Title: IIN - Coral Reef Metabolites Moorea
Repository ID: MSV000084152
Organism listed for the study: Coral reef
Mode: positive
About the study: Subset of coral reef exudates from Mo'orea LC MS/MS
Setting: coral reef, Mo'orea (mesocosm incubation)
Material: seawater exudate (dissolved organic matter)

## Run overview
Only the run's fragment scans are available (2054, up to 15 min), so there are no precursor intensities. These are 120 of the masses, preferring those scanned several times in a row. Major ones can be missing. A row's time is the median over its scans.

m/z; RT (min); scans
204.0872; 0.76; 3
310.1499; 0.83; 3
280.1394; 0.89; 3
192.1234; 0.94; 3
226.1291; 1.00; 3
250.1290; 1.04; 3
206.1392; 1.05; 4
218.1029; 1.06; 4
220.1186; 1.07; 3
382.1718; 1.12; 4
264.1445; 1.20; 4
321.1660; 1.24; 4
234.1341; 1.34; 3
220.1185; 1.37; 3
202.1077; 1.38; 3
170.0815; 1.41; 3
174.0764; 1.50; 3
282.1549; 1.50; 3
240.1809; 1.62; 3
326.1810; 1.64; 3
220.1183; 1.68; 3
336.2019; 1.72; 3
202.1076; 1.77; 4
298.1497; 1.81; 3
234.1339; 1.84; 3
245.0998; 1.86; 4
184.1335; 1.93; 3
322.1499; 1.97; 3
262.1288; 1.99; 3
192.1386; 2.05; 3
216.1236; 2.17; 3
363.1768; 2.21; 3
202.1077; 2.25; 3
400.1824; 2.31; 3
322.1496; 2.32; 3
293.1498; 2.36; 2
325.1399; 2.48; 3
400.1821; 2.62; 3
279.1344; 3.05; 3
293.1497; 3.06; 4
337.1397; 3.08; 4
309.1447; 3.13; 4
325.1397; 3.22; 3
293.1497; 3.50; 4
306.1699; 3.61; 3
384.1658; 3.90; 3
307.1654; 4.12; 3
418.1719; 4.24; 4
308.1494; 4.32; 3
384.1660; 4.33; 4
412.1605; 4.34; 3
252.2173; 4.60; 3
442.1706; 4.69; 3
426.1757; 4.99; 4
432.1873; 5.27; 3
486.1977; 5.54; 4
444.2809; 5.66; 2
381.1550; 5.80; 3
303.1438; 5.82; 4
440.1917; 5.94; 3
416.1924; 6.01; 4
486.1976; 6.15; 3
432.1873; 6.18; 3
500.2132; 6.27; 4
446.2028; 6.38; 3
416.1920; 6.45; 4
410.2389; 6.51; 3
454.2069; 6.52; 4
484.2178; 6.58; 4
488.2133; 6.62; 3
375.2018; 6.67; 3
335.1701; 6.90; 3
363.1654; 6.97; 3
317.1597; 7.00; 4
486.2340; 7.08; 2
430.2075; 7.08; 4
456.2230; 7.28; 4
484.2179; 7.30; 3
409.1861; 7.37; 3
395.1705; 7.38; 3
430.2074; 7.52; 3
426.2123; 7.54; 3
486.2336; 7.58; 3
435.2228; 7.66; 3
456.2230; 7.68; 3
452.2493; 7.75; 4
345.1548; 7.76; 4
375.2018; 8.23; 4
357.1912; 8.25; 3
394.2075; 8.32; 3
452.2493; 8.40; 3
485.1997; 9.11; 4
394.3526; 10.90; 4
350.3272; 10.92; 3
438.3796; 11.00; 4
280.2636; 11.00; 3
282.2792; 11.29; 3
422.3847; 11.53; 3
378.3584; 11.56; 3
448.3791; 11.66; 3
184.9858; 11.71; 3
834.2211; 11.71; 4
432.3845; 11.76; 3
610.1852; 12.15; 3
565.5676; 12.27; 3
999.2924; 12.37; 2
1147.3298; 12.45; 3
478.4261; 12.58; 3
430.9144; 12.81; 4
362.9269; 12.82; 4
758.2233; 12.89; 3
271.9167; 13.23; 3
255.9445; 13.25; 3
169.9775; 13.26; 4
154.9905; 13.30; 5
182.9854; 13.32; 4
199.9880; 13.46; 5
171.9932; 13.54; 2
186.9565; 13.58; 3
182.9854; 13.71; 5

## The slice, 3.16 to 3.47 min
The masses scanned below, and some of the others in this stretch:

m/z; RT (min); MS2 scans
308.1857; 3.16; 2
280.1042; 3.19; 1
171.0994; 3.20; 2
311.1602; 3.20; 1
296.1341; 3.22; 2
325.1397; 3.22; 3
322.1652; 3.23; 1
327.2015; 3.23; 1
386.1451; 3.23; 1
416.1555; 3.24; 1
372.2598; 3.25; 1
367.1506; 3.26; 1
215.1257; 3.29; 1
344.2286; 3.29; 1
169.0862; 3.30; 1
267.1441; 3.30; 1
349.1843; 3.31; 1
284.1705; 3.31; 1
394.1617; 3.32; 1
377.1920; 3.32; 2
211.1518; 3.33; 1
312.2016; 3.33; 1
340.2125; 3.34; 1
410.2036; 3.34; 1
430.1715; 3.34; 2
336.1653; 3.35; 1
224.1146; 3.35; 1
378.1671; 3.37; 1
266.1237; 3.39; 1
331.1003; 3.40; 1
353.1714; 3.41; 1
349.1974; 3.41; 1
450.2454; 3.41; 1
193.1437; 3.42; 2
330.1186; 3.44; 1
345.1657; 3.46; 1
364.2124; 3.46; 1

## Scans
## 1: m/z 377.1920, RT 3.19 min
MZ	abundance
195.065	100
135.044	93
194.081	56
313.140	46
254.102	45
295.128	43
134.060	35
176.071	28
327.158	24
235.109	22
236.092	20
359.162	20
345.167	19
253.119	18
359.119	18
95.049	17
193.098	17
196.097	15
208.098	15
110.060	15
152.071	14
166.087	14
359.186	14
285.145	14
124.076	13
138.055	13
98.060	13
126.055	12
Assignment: Low-mass fragments fit 166.087 C9H12NO2+, 152.071 C8H10NO2+, 138.055 C7H8NO2+, 126.055 C6H8NO2+, 124.076 C7H10NO+, 110.060 C6H8NO+, 98.060 C5H8NO+, 95.049 C6H7O+.

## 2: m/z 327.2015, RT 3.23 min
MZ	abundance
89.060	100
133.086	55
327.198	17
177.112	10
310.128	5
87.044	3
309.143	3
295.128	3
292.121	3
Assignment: Tentatively heptaethylene glycol, OCCOCCOCCOCCOCCOCCOCCO or a related isomer (C14H30O8, [M+H]+). Estimated probability 0.69.
Fragment ions:
- m/z 327.198 C14H31O8+ precursor
- m/z 177.112 C8H17O4+ loss of C6H14O4
- m/z 133.086 C6H13O3+ loss of C8H18O5
- m/z 89.060 C4H9O2+
Structure candidates for C14H30O8 [M+H]+, most likely first:
- heptaethylene glycol, OCCOCCOCCOCCOCCOCCOCCO (14%)
- none of these (86%)

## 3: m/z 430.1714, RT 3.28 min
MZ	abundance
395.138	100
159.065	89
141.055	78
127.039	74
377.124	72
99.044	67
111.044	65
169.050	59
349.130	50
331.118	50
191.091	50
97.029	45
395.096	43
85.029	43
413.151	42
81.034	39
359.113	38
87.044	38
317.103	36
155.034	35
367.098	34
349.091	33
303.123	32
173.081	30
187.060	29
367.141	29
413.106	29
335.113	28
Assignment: Low-mass fragments fit 169.050 C8H9O4+, 159.065 C7H11O4+, 141.055 C7H9O3+, 127.039 C6H7O3+, 111.044 C6H7O2+, 99.044 C5H7O2+, 97.029 C5H5O2+, 87.044 C4H7O2+, 85.029 C4H5O2+, 81.034 C5H5O+.

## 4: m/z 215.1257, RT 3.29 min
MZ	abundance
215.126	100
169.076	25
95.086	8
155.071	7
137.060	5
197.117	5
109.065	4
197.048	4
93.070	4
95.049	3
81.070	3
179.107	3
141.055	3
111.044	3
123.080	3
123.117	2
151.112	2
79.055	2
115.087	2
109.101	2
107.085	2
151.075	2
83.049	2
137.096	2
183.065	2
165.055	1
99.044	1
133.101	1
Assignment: Tentative composition C9H20NaO4+. Another ion of the same compound would help confirm this.

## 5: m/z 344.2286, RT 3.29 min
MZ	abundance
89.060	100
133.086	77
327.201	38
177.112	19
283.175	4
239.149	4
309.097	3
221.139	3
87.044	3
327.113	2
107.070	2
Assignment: Elutes with scan 2, and together they fit one molecule, C14H30O8, as [M+H]+ there and [M+NH4]+ here. [M+NH4]+ of C14H30O8: heptaethylene glycol, OCCOCCOCCOCCOCCOCCOCCO. Estimated probability 0.96. Class: Organooxygen compounds.
Fragment ions:
- m/z 327.201 C14H31O8+ loss of NH3
- m/z 283.175 C12H27O7+ from *OCCOCCOCCOCCOCCOCCO
- m/z 177.112 C8H17O4+ from *CCOCCOCCOCCO
- m/z 133.086 C6H13O3+ from *CCOCCOCCO
- m/z 89.060 C4H9O2+ from *CCOCCO
Structure candidates for C14H30O8 [M+NH4]+, most likely first:
- heptaethylene glycol, OCCOCCOCCOCCOCCOCCOCCO (96%)
- none of these (4%)

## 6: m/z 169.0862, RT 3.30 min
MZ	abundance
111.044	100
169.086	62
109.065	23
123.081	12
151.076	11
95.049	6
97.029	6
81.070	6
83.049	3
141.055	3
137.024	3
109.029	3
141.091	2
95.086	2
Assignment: C9H13O3+; most likely C9H12O3 as [M+H]+. No structure assigned. Estimated probability 0.85.
Fragment ions:
- m/z 169.086 C9H13O3+ precursor
- m/z 151.076 C9H11O2+ loss of H2O
- m/z 123.081 C8H11O+ loss of CH2O2
- m/z 111.044 C6H7O2+ loss of C3H6O
- m/z 109.065 C7H9O+ loss of C2H4O2
- m/z 97.029 C5H5O2+ loss of C4H8O
- m/z 95.049 C6H7O+ loss of C3H6O2
- m/z 81.070 C6H9+ loss of C3H4O3

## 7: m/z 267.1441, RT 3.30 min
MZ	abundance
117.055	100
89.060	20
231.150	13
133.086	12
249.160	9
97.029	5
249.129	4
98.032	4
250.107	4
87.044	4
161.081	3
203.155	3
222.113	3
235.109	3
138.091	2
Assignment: C11H23O7+; most likely C11H22O7 as [M+H]+. No structure assigned. Estimated probability 0.97. Class: Carboxylic acids and derivatives.
Fragment ions:
- m/z 133.086 C6H13O3+ loss of C5H10O4
- m/z 117.055 C5H9O3+ loss of C6H14O4
- m/z 97.029 C5H5O2+
- m/z 89.060 C4H9O2+ loss of C7H14O5

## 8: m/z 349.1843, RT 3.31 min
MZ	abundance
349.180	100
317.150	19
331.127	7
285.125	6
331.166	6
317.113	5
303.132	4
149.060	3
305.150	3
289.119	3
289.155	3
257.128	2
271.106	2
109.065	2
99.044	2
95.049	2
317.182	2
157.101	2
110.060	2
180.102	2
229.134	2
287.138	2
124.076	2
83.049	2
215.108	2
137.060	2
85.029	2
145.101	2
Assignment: Comes out with scan 5, and the two masses fit one molecule, C14H30O8, as [M+NH4]+ there and [M+Na]+ here. From this scan alone: Low-mass fragments fit 157.101 C12H13+, 145.101 C11H13+, 124.076 C7H10NO+, 110.060 C6H8NO+, 109.065 C7H9O+, 99.044 C5H7O2+, 95.049 C6H7O+, 85.029 C4H5O2+, 83.049 C5H7O+.

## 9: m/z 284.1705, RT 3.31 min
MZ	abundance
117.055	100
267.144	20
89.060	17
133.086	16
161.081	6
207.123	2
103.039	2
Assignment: Comes out with scan 7, and the two masses fit one molecule, C11H22O7, as [M+H]+ there and [M+NH4]+ here. [M+NH4]+ of C11H22O7; best candidate, uncertain: COC(=O)COCCOCCOCCOCCO. Estimated probability 0.69. Class: Carboxylic acids and derivatives.
Fragment ions:
- m/z 267.144 C11H23O7+ loss of NH3
- m/z 133.086 C6H13O3+ loss of C5H13NO4
- m/z 117.055 C5H9O3+
- m/z 89.060 C4H9O2+ loss of C7H17NO5
Structure candidates for C11H22O7 [M+NH4]+, most likely first:
- COC(=O)COCCOCCOCCOCCO (69%)
- none of these (31%)

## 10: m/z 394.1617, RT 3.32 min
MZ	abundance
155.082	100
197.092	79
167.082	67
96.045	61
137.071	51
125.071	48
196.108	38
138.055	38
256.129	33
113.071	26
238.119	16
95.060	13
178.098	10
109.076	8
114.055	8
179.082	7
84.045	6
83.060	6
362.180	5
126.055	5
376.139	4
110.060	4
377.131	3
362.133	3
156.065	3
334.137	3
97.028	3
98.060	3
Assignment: Tentative composition C18H24N3O7+. Estimated probability 0.60.
Fragment ions:
- m/z 256.129 C11H18N3O4+ loss of C7H6O3
- m/z 238.119 C11H16N3O3+ loss of C7H8O4
- m/z 197.092 C9H13N2O3+ loss of C9H11NO4
- m/z 196.108 C9H14N3O2+ loss of C9H10O5
- m/z 179.082 C9H11N2O2+
- m/z 178.098 C9H12N3O+
- m/z 167.082 C8H11N2O2+
- m/z 155.082 C7H11N2O2+
- m/z 138.055 C7H8NO2+
- m/z 137.071 C7H9N2O+
- m/z 126.055 C6H8NO2+
- m/z 125.071 C6H9N2O+
- m/z 114.055 C5H8NO2+
- m/z 113.071 C5H9N2O+
- m/z 109.076 C6H9N2+
- m/z 96.045 C5H6NO+
- m/z 95.060 C5H7N2+
- m/z 84.045 C4H6NO+
- m/z 83.060 C4H7N2+

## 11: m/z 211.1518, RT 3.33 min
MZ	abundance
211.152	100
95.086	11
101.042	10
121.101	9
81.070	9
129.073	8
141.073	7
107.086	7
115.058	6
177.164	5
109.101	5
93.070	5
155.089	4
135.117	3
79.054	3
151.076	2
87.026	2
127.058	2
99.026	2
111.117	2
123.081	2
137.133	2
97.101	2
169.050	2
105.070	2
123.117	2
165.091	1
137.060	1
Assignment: Ion formula C13H23S+; adduct and structure open. Estimated probability 0.99.
Fragment ions:
- m/z 211.152 C13H23S+ precursor
- m/z 177.164 C13H21+ loss of H2S
- m/z 155.089 C9H15S+ loss of C4H8
- m/z 141.073 C8H13S+ loss of C5H10
- m/z 137.133 C10H17+ loss of C3H6S
- m/z 135.117 C10H15+ loss of C3H8S
- m/z 129.073 C7H13S+ loss of C6H10
- m/z 127.058 C7H11S+ loss of C6H12
- m/z 123.117 C9H15+ loss of C4H8S
- m/z 121.101 C9H13+ loss of C4H10S
- m/z 115.058 C6H11S+ loss of C7H12
- m/z 111.117 C8H15+ loss of C5H8S
- m/z 109.101 C8H13+ loss of C5H10S
- m/z 107.086 C8H11+ loss of C5H12S
- m/z 105.070 C8H9+
- m/z 101.042 C5H9S+ loss of C8H14
- m/z 99.026 C5H7S+ loss of C8H16
- m/z 97.101 C7H13+ loss of C6H10S
- m/z 95.086 C7H11+ loss of C6H12S
- m/z 93.070 C7H9+ loss of C6H14S
- m/z 87.026 C4H7S+ loss of C9H16
- m/z 81.070 C6H9+ loss of C7H14S
- m/z 79.054 C6H7+ loss of C7H16S

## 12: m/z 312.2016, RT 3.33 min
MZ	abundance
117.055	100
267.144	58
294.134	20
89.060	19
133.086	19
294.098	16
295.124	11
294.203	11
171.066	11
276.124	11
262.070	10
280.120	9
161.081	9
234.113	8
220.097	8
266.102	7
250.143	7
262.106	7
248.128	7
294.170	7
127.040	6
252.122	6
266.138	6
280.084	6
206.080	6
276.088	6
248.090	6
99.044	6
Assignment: C13H30NO7+; most likely C13H26O7 as [M+NH4]+. No structure assigned. Estimated probability 0.74.
Fragment ions:
- m/z 267.144 C11H23O7+ loss of C2H7N
- m/z 171.066 C8H11O4+
- m/z 161.081 C7H13O4+
- m/z 133.086 C6H13O3+ loss of C7H17NO4
- m/z 127.040 C6H7O3+
- m/z 117.055 C5H9O3+
- m/z 99.044 C5H7O2+
- m/z 89.060 C4H9O2+

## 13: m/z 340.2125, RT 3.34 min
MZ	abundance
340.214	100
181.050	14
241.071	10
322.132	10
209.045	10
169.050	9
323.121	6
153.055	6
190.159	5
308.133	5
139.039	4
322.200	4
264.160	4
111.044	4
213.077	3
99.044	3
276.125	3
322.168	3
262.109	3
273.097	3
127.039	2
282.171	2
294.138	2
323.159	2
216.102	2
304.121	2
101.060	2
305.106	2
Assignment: Low-mass fragments fit 169.050 C8H9O4+, 153.055 C8H9O3+, 139.039 C7H7O3+, 127.039 C6H7O3+, 111.044 C6H7O2+, 101.060 C5H9O2+, 99.044 C5H7O2+.

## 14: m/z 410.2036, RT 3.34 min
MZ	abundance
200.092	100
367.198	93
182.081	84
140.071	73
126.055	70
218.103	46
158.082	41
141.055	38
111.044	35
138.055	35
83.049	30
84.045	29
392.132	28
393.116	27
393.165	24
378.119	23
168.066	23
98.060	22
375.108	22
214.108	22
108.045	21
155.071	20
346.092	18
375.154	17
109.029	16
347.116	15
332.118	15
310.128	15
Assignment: Tentative formulas, best first: C17H32NO10+ 0.24. Losses from the precursor: HNCO to 367.198. Low-mass fragments fit 168.066 C8H10NO3+, 158.082 C7H12NO3+, 155.071 C8H11O3+, 141.055 C7H9O3+, 140.071 C7H10NO2+, 138.055 C7H8NO2+, 126.055 C6H8NO2+, 111.044 C6H7O2+, 109.029 C6H5O2+, 108.045 C6H6NO+, 98.060 C5H8NO+, 84.045 C4H6NO+, 83.049 C5H7O+.

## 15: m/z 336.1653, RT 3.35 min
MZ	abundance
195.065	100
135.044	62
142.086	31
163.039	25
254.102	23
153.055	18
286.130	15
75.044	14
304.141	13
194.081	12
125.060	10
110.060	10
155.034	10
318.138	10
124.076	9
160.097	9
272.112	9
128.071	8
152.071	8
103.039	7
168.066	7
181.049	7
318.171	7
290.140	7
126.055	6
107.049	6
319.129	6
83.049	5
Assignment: Reads as calcium adduct ion (CaC9H29N4O5Na+). Estimated probability 0.53.

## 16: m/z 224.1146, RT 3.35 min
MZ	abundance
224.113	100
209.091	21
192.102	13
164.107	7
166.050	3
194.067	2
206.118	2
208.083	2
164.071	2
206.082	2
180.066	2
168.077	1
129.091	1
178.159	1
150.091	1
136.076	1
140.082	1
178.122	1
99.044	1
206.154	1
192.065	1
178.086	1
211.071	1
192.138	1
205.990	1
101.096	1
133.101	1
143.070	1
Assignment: C9H14N5O2+; most likely C9H13N5O2 as [M+H]+. No structure assigned.

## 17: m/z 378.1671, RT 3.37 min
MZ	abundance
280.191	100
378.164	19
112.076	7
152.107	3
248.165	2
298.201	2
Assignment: Tentative formulas, best first: C16H29NO7P+ 0.17. Losses from the precursor: H3PO4 to 280.191. Low-mass fragments fit 112.076 C6H10NO+.

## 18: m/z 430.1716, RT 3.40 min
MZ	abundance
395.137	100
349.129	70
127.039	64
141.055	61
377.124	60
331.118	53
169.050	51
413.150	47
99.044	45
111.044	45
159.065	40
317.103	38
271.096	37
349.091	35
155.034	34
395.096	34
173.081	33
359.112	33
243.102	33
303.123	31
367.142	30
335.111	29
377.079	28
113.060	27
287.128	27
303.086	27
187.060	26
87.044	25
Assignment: C19H28NO10+; most likely C19H24O10 as [M+NH4]+. No structure assigned. Estimated probability 0.97.
Fragment ions:
- m/z 377.124 C19H21O8+ loss of 2 H2O + NH3
- m/z 359.112 C19H19O7+
- m/z 349.129 C18H21O7+
- m/z 349.091 C17H17O8+
- m/z 331.118 C18H19O6+
- m/z 317.103 C17H17O6+
- m/z 303.123 C17H19O5+
- m/z 303.086 C16H15O6+
- m/z 287.128 C17H19O4+
- m/z 271.096 C16H15O4+
- m/z 187.060 C8H11O5+
- m/z 173.081 C8H13O4+
- m/z 169.050 C8H9O4+
- m/z 159.065 C7H11O4+
- m/z 155.034 C7H7O4+
- m/z 141.055 C7H9O3+
- m/z 127.039 C6H7O3+
- m/z 113.060 C6H9O2+
- m/z 111.044 C6H7O2+
- m/z 99.044 C5H7O2+
- m/z 87.044 C4H7O2+

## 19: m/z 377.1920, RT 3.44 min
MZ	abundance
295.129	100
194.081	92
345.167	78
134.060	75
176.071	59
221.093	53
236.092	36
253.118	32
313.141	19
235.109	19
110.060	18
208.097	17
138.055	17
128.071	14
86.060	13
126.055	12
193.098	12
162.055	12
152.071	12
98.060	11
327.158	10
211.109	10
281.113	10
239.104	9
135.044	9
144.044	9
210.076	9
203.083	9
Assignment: C16H29N2O8+; most likely C16H28N2O8 as [M+H]+. No structure assigned. Estimated probability 0.88.
Fragment ions:
- m/z 295.129 C14H19N2O5+
- m/z 281.113 C13H17N2O5+
- m/z 211.109 C10H15N2O3+ loss of C6H14O5
- m/z 194.081 C10H12NO3+
- m/z 193.098 C10H13N2O2+
- m/z 176.071 C10H10NO2+
- m/z 162.055 C9H8NO2+
- m/z 152.071 C8H10NO2+
- m/z 144.044 C9H6NO+
- m/z 138.055 C7H8NO2+
- m/z 135.044 C8H7O2+
- m/z 134.060 C8H8NO+
- m/z 128.071 C6H10NO2+
- m/z 126.055 C6H8NO2+
- m/z 110.060 C6H8NO+
- m/z 98.060 C5H8NO+
- m/z 86.060 C4H8NO+

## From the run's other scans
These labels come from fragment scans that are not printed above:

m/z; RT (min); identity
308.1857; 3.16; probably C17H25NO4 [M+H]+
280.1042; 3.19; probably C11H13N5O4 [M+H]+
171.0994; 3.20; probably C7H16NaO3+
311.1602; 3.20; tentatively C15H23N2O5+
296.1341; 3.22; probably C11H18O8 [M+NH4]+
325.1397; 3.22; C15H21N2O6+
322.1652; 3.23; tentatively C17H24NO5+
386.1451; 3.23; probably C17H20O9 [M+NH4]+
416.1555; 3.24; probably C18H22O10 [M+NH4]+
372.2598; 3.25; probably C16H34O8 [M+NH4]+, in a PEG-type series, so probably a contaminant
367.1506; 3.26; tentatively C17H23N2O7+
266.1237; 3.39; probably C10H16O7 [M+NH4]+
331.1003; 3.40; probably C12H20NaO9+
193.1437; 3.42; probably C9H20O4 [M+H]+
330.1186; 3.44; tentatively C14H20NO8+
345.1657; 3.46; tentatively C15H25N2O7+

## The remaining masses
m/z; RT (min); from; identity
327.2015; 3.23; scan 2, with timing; probably [M+H]+ of the molecule that gives 344.2286 (heptaethylene glycol), usually a lab contaminant
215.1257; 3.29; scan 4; tentatively C9H20NaO4+
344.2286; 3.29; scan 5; heptaethylene glycol, C14H30O8 [M+NH4]+, usually a lab contaminant
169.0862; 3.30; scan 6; probably C9H12O3 [M+H]+
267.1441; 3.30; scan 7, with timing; probably [M+H]+ of the molecule that gives 284.1705 (tentatively COC(=O)COCCOCCOCCOCCO), usually a lab contaminant
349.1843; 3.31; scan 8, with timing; probably [M+Na]+ of the molecule that gives 344.2286 (heptaethylene glycol), usually a lab contaminant
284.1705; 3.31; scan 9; tentatively COC(=O)COCCOCCOCCOCCO, C11H22O7 [M+NH4]+, usually a lab contaminant
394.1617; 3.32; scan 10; tentatively C18H24N3O7+
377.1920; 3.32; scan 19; probably C16H28N2O8 [M+H]+
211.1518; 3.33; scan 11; C13H23S+
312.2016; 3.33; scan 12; probably C13H26O7 [M+NH4]+
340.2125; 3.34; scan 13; unlabelled
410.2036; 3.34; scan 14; unlabelled
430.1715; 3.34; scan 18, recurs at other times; probably C19H24O10 [M+NH4]+ (perhaps background, or a peak's tail)
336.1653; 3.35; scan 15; probably a calcium adduct ion
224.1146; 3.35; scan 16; probably C9H13N5O2 [M+H]+
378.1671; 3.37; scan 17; unlabelled
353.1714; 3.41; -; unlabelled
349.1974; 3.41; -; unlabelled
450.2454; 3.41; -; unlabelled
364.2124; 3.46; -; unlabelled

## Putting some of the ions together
- At 3.29 min, 3 masses probably come from one molecule, heptaethylene glycol (C14H30O8), usually a lab contaminant: 344.2286 [M+NH4]+, 327.2015 [M+H]+ and 349.1843 [M+Na]+.
- At 3.31 min, 2 masses probably come from one molecule, tentatively COC(=O)COCCOCCOCCOCCO (C11H22O7), usually a lab contaminant: 284.1705 [M+NH4]+ and 267.1441 [M+H]+.